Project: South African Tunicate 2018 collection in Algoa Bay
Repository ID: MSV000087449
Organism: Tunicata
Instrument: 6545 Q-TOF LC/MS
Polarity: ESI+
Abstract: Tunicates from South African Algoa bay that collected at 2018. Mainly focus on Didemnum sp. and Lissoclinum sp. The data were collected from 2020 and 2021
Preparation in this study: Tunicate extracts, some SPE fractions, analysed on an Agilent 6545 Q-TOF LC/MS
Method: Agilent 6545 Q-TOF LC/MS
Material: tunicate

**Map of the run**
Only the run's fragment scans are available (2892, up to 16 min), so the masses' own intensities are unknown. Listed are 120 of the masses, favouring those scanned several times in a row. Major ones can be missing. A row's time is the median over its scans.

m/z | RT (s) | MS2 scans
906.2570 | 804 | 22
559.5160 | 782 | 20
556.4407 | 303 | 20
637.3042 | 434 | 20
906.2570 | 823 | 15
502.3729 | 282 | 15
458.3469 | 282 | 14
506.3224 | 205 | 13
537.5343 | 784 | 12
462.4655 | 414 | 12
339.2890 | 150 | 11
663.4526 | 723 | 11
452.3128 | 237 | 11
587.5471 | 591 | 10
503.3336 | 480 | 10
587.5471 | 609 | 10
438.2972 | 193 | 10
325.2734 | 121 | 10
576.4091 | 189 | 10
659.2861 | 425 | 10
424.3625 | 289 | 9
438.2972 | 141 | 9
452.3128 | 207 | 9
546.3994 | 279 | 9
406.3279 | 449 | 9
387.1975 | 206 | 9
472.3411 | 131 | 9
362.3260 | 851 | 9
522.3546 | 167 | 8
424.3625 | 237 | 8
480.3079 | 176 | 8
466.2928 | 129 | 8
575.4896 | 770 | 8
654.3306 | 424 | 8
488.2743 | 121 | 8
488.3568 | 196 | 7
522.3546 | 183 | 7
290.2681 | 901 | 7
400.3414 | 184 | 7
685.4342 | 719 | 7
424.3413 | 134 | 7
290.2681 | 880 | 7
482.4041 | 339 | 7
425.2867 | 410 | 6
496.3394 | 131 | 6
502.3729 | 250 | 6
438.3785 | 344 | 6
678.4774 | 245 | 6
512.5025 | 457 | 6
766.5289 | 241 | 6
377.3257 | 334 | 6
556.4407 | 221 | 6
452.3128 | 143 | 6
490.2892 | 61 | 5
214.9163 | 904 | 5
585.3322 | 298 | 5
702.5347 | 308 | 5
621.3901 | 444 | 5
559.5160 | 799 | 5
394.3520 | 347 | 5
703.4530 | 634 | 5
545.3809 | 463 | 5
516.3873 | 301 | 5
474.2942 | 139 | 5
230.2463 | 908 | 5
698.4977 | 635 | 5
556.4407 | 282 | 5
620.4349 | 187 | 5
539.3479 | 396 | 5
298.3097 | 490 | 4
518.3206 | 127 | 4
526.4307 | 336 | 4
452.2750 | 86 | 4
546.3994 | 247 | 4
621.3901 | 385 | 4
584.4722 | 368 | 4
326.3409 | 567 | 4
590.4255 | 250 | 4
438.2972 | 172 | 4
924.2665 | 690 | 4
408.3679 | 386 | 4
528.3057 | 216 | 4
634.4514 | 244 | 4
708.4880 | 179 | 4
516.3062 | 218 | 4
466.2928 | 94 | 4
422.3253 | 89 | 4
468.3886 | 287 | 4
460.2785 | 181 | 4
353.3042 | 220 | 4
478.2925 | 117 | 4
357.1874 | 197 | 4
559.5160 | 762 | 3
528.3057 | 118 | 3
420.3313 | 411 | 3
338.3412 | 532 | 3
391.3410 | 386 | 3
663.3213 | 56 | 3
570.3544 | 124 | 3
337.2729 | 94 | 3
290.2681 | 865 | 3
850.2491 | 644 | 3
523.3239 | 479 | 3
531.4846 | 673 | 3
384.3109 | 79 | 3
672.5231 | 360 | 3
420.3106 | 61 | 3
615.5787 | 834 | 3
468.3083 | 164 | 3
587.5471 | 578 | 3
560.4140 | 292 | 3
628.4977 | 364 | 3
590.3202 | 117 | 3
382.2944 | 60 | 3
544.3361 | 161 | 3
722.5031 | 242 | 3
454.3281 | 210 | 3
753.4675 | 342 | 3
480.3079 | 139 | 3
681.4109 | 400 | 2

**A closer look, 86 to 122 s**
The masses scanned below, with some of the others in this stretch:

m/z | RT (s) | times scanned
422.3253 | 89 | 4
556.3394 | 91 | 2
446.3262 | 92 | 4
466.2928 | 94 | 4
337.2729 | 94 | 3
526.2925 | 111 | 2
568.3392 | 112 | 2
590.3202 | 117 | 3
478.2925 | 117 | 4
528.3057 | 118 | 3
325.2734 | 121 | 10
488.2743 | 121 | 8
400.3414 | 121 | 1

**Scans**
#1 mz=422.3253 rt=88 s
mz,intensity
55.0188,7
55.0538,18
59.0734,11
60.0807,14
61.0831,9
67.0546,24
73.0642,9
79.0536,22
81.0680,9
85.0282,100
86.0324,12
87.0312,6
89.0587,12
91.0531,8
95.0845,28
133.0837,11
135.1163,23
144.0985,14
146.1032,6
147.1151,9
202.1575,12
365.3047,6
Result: Ion formula C25H44NO4+; adduct and structure open. (p = 1.00). Likely class: Fatty Acyls.
Annotated peaks: m/z 365.3047 C23H41O3+ (loss of C2H3NO) | m/z 135.1163 C10H15+ | m/z 85.0282 C4H5O2+ | m/z 79.0536 C6H7+ | m/z 73.0642 C4H9O+ | m/z 67.0546 C5H7+ | m/z 60.0807 C3H10N+ | m/z 55.0538 C4H7+

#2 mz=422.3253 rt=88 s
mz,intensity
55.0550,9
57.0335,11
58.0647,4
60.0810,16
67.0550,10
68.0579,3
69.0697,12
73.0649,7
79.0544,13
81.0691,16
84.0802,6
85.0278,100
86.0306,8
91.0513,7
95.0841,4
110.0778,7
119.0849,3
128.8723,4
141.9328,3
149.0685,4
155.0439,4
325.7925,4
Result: Ion formula C25H44NO4+; adduct and structure open. (p = 1.00). Likely class: Fatty Acyls.
Annotated peaks: m/z 85.0278 C4H5O2+ | m/z 84.0802 C5H10N+ | m/z 81.0691 C6H9+ | m/z 79.0544 C6H7+ | m/z 73.0649 C4H9O+ | m/z 69.0697 C5H9+ | m/z 67.0550 C5H7+ | m/z 60.0810 C3H10N+ | m/z 57.0335 C3H5O+ | m/z 55.0550 C4H7+

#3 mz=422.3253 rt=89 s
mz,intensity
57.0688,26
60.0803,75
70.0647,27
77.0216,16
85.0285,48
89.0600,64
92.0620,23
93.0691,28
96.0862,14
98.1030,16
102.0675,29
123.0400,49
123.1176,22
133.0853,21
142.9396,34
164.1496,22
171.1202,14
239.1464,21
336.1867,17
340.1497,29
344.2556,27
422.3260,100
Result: Ion formula C25H44NO4+; adduct and structure open. A better scan would help confirm this. (p = 0.96).
Annotated peaks: m/z 422.3260 C25H44NO4+ (precursor) | m/z 123.1176 C9H15+ | m/z 93.0691 C7H9+ | m/z 92.0620 C7H8+• | m/z 85.0285 C4H5O2+ | m/z 70.0647 C4H8N+ | m/z 60.0803 C3H10N+ | m/z 57.0688 C4H9+

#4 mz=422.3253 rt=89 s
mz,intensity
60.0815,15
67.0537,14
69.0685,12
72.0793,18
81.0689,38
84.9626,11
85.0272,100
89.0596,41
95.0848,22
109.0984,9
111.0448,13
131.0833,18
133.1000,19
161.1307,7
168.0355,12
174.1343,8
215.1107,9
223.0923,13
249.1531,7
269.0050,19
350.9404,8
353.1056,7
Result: Ion formula C25H44NO4+; adduct and structure open.

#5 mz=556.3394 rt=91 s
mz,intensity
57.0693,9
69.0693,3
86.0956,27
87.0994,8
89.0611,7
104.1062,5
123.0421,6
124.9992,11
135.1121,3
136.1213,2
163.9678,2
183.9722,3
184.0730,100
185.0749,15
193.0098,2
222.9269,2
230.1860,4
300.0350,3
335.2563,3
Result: Lipid: LPC 21:5 (C29H50NO7P, [M+H]+).
Annotated peaks: m/z 184.0730 C5H15NO4P+ | m/z 124.9992 C2H6O4P+ | m/z 104.1062 C5H14NO+ | m/z 86.0956 C5H12N+ | m/z 57.0693 C4H9+

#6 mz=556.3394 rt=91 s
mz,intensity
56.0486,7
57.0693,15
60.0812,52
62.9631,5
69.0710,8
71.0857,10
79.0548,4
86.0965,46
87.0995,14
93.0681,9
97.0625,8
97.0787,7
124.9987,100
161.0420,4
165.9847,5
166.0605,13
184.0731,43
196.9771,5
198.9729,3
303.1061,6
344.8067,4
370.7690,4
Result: Level 3: LPC 21:5 | C29H50NO7P | [M+H]+.
Annotated peaks: m/z 184.0731 C5H15NO4P+ | m/z 86.0965 C5H12N+ | m/z 79.0548 C6H7+ | m/z 71.0857 C5H11+ | m/z 60.0812 C3H10N+ | m/z 57.0693 C4H9+ | m/z 56.0486 C3H6N+

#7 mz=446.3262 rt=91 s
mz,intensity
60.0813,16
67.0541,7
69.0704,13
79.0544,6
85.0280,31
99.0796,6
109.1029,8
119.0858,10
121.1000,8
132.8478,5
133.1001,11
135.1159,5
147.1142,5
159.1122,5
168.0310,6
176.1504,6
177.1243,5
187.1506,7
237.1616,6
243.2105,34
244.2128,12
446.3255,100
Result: Ion formula C27H44NO4+; adduct and structure open. (p = 0.99).
Annotated peaks: m/z 446.3255 C27H44NO4+ (precursor) | m/z 243.2105 C18H27+ | m/z 135.1159 C10H15+ | m/z 133.1001 C10H13+ | m/z 119.0858 C9H11+ | m/z 99.0796 C6H11O+ | m/z 85.0280 C4H5O2+ | m/z 79.0544 C6H7+ | m/z 69.0704 C5H9+ | m/z 67.0541 C5H7+ | m/z 60.0813 C3H10N+

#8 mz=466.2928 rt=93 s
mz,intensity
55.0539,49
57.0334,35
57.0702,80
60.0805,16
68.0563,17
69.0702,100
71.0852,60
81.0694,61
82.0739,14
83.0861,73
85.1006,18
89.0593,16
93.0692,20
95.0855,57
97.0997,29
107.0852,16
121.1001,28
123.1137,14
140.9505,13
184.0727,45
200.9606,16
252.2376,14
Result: Ion formula C22H45NO7P+; adduct and structure open. (p = 0.98). Likely class: Glycerophospholipids.
Annotated peaks: m/z 184.0727 C5H15NO4P+ | m/z 121.1001 C9H13+ | m/z 107.0852 C8H11+ | m/z 95.0855 C7H11+ | m/z 93.0692 C7H9+ | m/z 89.0593 C4H9O2+ | m/z 85.1006 C6H13+ | m/z 83.0861 C6H11+ | m/z 81.0694 C6H9+ | m/z 71.0852 C5H11+ | m/z 69.0702 C5H9+ | m/z 60.0805 C3H10N+ | m/z 57.0702 C4H9+ | m/z 57.0334 C3H5O+ | m/z 55.0539 C4H7+

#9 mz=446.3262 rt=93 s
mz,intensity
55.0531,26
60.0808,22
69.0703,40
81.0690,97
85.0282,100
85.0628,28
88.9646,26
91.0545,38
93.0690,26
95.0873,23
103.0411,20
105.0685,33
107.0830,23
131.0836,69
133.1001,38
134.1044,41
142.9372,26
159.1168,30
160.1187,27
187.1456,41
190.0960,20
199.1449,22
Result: Ion formula C27H44NO4+; adduct and structure open.

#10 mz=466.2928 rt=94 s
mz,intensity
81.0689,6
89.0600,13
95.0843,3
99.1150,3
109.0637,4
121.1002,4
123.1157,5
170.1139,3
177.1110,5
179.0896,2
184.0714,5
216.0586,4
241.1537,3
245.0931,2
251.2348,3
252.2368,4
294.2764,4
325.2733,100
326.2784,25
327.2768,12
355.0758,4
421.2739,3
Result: Ion formula C22H45NO7P+; adduct and structure open. (p = 0.96). Likely class: Glycerophospholipids. A better scan would help confirm this.
Annotated peaks: m/z 325.2733 C20H37O3+ | m/z 121.1002 C9H13+ | m/z 89.0600 C4H9O2+ | m/z 81.0689 C6H9+

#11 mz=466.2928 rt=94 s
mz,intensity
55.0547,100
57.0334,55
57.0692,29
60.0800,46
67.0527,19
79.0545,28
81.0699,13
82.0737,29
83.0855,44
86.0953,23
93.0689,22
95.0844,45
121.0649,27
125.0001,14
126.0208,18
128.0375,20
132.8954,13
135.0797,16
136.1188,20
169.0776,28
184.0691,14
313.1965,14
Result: Best ion formula, uncertain: C22H45NO7P+. (p = 0.59).
Annotated peaks: m/z 135.0797 C9H11O+ | m/z 125.0001 C2H6O4P+ | m/z 121.0649 C8H9O+ | m/z 93.0689 C7H9+ | m/z 83.0855 C6H11+ | m/z 81.0699 C6H9+ | m/z 79.0545 C6H7+ | m/z 60.0800 C3H10N+ | m/z 57.0692 C4H9+ | m/z 57.0334 C3H5O+ | m/z 55.0547 C4H7+

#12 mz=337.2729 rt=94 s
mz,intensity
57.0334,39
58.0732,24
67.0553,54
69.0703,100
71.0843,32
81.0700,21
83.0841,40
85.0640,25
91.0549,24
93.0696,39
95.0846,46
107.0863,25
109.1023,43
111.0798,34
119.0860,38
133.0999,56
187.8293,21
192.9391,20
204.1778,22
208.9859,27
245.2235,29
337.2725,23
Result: Ion formula C21H37O3+; adduct and structure open.

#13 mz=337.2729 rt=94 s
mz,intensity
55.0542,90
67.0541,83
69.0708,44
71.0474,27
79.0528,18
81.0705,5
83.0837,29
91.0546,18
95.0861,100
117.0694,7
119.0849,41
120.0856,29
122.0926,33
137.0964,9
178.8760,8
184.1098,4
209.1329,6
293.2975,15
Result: Ion formula C21H37O3+; adduct and structure open. (p = 0.94).
Annotated peaks: m/z 137.0964 C9H13O+ | m/z 119.0849 C9H11+ | m/z 117.0694 C9H9+ | m/z 95.0861 C7H11+ | m/z 91.0546 C7H7+ | m/z 81.0705 C6H9+ | m/z 69.0708 C5H9+ | m/z 67.0541 C5H7+ | m/z 55.0542 C4H7+

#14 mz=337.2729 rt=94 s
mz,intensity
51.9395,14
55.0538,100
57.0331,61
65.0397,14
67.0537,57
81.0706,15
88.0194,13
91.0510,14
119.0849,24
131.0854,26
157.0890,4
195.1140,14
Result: Ion formula C21H37O3+; adduct and structure open. (p = 0.94).
Annotated peaks: m/z 131.0854 C10H11+ | m/z 119.0849 C9H11+ | m/z 81.0706 C6H9+ | m/z 67.0537 C5H7+ | m/z 57.0331 C3H5O+ | m/z 55.0538 C4H7+

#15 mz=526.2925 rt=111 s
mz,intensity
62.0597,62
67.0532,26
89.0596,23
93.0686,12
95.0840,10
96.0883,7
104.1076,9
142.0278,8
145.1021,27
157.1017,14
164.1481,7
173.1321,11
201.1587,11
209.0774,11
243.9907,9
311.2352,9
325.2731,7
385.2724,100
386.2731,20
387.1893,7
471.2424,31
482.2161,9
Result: Level 3: LPE 22:6 | C27H44NO7P | [M+H]+.
Annotated peaks: m/z 385.2724 C25H37O3+ | m/z 325.2731 C20H37O3+ | m/z 173.1321 C13H17+ | m/z 157.1017 C12H13+ | m/z 62.0597 C2H8NO+

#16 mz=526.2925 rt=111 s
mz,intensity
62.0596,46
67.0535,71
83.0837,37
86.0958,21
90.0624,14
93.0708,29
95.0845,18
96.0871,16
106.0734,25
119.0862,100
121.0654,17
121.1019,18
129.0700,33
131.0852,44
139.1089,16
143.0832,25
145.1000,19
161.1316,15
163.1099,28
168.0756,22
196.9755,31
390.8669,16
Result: Tentatively the lipid LPE 22:6 (C27H44NO7P, [M+H]+). A better scan would help confirm this. (p = 0.60).
Annotated peaks: m/z 161.1316 C12H17+ | m/z 131.0852 C10H11+ | m/z 129.0700 C10H9+ | m/z 121.1019 C9H13+ | m/z 121.0654 C8H9O+ | m/z 119.0862 C9H11+ | m/z 93.0708 C7H9+ | m/z 86.0958 C5H12N+ | m/z 67.0535 C5H7+ | m/z 62.0596 C2H8NO+

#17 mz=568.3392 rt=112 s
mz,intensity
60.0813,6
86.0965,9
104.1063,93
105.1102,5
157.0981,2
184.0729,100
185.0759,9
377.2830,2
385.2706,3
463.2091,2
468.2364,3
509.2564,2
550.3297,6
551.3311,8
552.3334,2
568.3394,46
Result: Lipid: LPC 22:6 (C30H50NO7P, [M+H]+). The chain is known only by its carbons and double bonds.
Annotated peaks: m/z 568.3394 C30H51NO7P+ (precursor) | m/z 550.3297 C30H49NO6P+ (loss of H2O) | m/z 184.0729 C5H15NO4P+ | m/z 104.1063 C5H14NO+ | m/z 86.0965 C5H12N+ | m/z 60.0813 C3H10N+

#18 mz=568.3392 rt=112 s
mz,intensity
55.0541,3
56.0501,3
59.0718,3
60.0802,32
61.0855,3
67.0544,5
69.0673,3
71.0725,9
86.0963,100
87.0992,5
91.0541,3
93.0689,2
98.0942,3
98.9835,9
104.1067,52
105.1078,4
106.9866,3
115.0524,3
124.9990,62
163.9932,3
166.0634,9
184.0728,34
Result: Fragments are those of a lysophosphatidylcholine. Mass fits LPC 22:6, C30H50NO7P, as [M+H]+.
Annotated peaks: m/z 184.0728 C5H15NO4P+ | m/z 166.0634 C5H13NO3P+ | m/z 124.9990 C2H6O4P+ | m/z 104.1067 C5H14NO+ | m/z 98.9835 H4O4P+ | m/z 86.0963 C5H12N+ | m/z 67.0544 C5H7+ | m/z 60.0802 C3H10N+

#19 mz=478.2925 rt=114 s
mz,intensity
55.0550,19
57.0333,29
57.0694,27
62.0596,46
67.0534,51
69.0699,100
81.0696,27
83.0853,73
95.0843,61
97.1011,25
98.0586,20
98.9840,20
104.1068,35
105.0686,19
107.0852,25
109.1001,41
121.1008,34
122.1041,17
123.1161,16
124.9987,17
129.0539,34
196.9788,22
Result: Tentatively the lipid LPE 18:2 (C23H44NO7P, [M+H]+). A better scan would help confirm this. (p = 0.52).
Annotated peaks: m/z 129.0539 C6H9O3+ | m/z 123.1161 C9H15+ | m/z 121.1008 C9H13+ | m/z 107.0852 C8H11+ | m/z 104.1068 C5H14NO+ | m/z 98.9840 H4O4P+ | m/z 97.1011 C7H13+ | m/z 83.0853 C6H11+ | m/z 81.0696 C6H9+ | m/z 69.0699 C5H9+ | m/z 67.0534 C5H7+ | m/z 62.0596 C2H8NO+ | m/z 57.0694 C4H9+ | m/z 57.0333 C3H5O+ | m/z 55.0550 C4H7+

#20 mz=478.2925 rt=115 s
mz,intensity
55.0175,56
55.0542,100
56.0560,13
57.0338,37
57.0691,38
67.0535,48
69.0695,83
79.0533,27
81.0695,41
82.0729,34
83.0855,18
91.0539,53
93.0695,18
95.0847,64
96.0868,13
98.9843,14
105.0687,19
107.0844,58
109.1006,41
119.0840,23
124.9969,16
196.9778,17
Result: Ion C23H45NO7P+, likely [M+H]+ of C23H44NO7P; structure open. (p = 0.83).
Annotated peaks: m/z 109.1006 C8H13+ | m/z 98.9843 H4O4P+ | m/z 95.0847 C7H11+ | m/z 93.0695 C7H9+ | m/z 91.0539 C7H7+ | m/z 83.0855 C6H11+ | m/z 81.0695 C6H9+ | m/z 79.0533 C6H7+ | m/z 69.0695 C5H9+ | m/z 67.0535 C5H7+ | m/z 57.0691 C4H9+ | m/z 57.0338 C3H5O+ | m/z 55.0542 C4H7+ | m/z 55.0175 C3H3O+

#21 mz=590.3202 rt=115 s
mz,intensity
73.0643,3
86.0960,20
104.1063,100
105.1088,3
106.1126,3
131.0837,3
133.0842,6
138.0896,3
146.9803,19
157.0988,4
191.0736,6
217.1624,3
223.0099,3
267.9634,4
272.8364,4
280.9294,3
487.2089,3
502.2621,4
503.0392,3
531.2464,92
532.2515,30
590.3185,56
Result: Appears at about the same time as scan 17, and together they fit one molecule, C30H50NO7P, as [M+H]+ there and [M+Na]+ here. Tentatively the lipid LPC 22:6 (C30H50NO7P, [M+Na]+). (p = 0.65).
Annotated peaks: m/z 590.3185 C30H50NNaO7P+ (precursor) | m/z 531.2464 C27H41NaO7P+ (loss of C3H9N) | m/z 104.1063 C5H14NO+ | m/z 86.0960 C5H12N+

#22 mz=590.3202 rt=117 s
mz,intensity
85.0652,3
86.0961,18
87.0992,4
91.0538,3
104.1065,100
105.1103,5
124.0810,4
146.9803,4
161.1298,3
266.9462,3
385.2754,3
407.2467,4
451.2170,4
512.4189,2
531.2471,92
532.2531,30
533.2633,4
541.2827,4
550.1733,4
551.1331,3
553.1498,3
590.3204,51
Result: Comes out with scan 17, and together they fit one molecule, C30H50NO7P, as [M+H]+ there and [M+Na]+ here. Tentatively the lipid LPC 22:6 (C30H50NO7P, [M+Na]+). (p = 0.66).
Annotated peaks: m/z 590.3204 C30H50NNaO7P+ (precursor) | m/z 533.2633 C27H43NaO7P+ (loss of C3H7N) | m/z 531.2471 C27H41NaO7P+ (loss of C3H9N) | m/z 104.1065 C5H14NO+ | m/z 86.0961 C5H12N+

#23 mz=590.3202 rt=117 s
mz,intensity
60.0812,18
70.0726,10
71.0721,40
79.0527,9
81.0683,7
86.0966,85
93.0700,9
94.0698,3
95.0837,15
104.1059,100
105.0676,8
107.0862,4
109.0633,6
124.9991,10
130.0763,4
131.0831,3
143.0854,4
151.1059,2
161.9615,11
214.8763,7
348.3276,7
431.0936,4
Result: Elutes with scan 17, and the two masses fit one molecule, C30H50NO7P, as [M+H]+ there and [M+Na]+ here. Tentatively the lipid LPC 22:6 (C30H50NO7P, [M+Na]+). Another ion of the same compound would help confirm this. (p = 0.56).
Annotated peaks: m/z 348.3276 C23H42NO+ | m/z 109.0633 C5H10NaO+ | m/z 104.1059 C5H14NO+ | m/z 93.0700 C7H9+ | m/z 86.0966 C5H12N+ | m/z 60.0812 C3H10N+

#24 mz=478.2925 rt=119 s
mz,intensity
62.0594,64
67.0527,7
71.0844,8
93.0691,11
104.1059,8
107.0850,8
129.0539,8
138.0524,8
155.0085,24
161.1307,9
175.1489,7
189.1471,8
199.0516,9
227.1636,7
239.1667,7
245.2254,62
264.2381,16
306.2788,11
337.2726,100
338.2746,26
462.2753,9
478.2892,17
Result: Lipid: LPE 18:2 (C23H44NO7P, [M+H]+). The chain is known only by its carbons and double bonds.
Annotated peaks: m/z 478.2892 C23H45NO7P+ (precursor) | m/z 337.2726 C21H37O3+ | m/z 306.2788 C20H36NO+ | m/z 245.2254 C18H29+ | m/z 227.1636 C13H23O3+ | m/z 199.0516 C9H12O3P+ | m/z 175.1489 C13H19+ | m/z 129.0539 C6H9O3+ | m/z 107.0850 C8H11+ | m/z 93.0691 C7H9+ | m/z 62.0594 C2H8NO+

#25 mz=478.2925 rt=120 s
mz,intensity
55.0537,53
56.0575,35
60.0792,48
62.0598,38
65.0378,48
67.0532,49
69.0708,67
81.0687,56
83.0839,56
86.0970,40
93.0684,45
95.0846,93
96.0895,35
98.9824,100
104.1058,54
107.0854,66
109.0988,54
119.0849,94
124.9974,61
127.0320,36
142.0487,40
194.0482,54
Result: Ion formula C23H45NO7P+; adduct and structure open. A better scan would help confirm this.

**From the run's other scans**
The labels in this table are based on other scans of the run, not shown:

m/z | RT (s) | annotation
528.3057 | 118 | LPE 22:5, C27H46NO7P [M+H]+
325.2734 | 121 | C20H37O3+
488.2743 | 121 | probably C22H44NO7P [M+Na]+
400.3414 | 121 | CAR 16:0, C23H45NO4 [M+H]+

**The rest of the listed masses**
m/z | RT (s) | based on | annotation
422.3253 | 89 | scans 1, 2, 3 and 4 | C25H44NO4+
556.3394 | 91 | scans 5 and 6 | LPC 21:5, C29H50NO7P [M+H]+
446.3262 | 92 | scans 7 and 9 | C27H44NO4+
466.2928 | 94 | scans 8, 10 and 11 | C22H45NO7P+
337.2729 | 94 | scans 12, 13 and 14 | probably C21H37O3+
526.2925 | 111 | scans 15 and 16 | LPE 22:6, C27H44NO7P [M+H]+
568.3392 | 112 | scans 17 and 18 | LPC 22:6, C30H50NO7P [M+H]+
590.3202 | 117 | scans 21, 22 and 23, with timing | probably [M+Na]+ of the molecule that gives 568.3392 (LPC 22:6)
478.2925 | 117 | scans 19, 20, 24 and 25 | LPE 18:2, C23H44NO7P [M+H]+

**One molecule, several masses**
- At 112 s, 2 masses probably come from one molecule, LPC 22:6 (C30H50NO7P): 568.3392 [M+H]+ and 590.3202 [M+Na]+.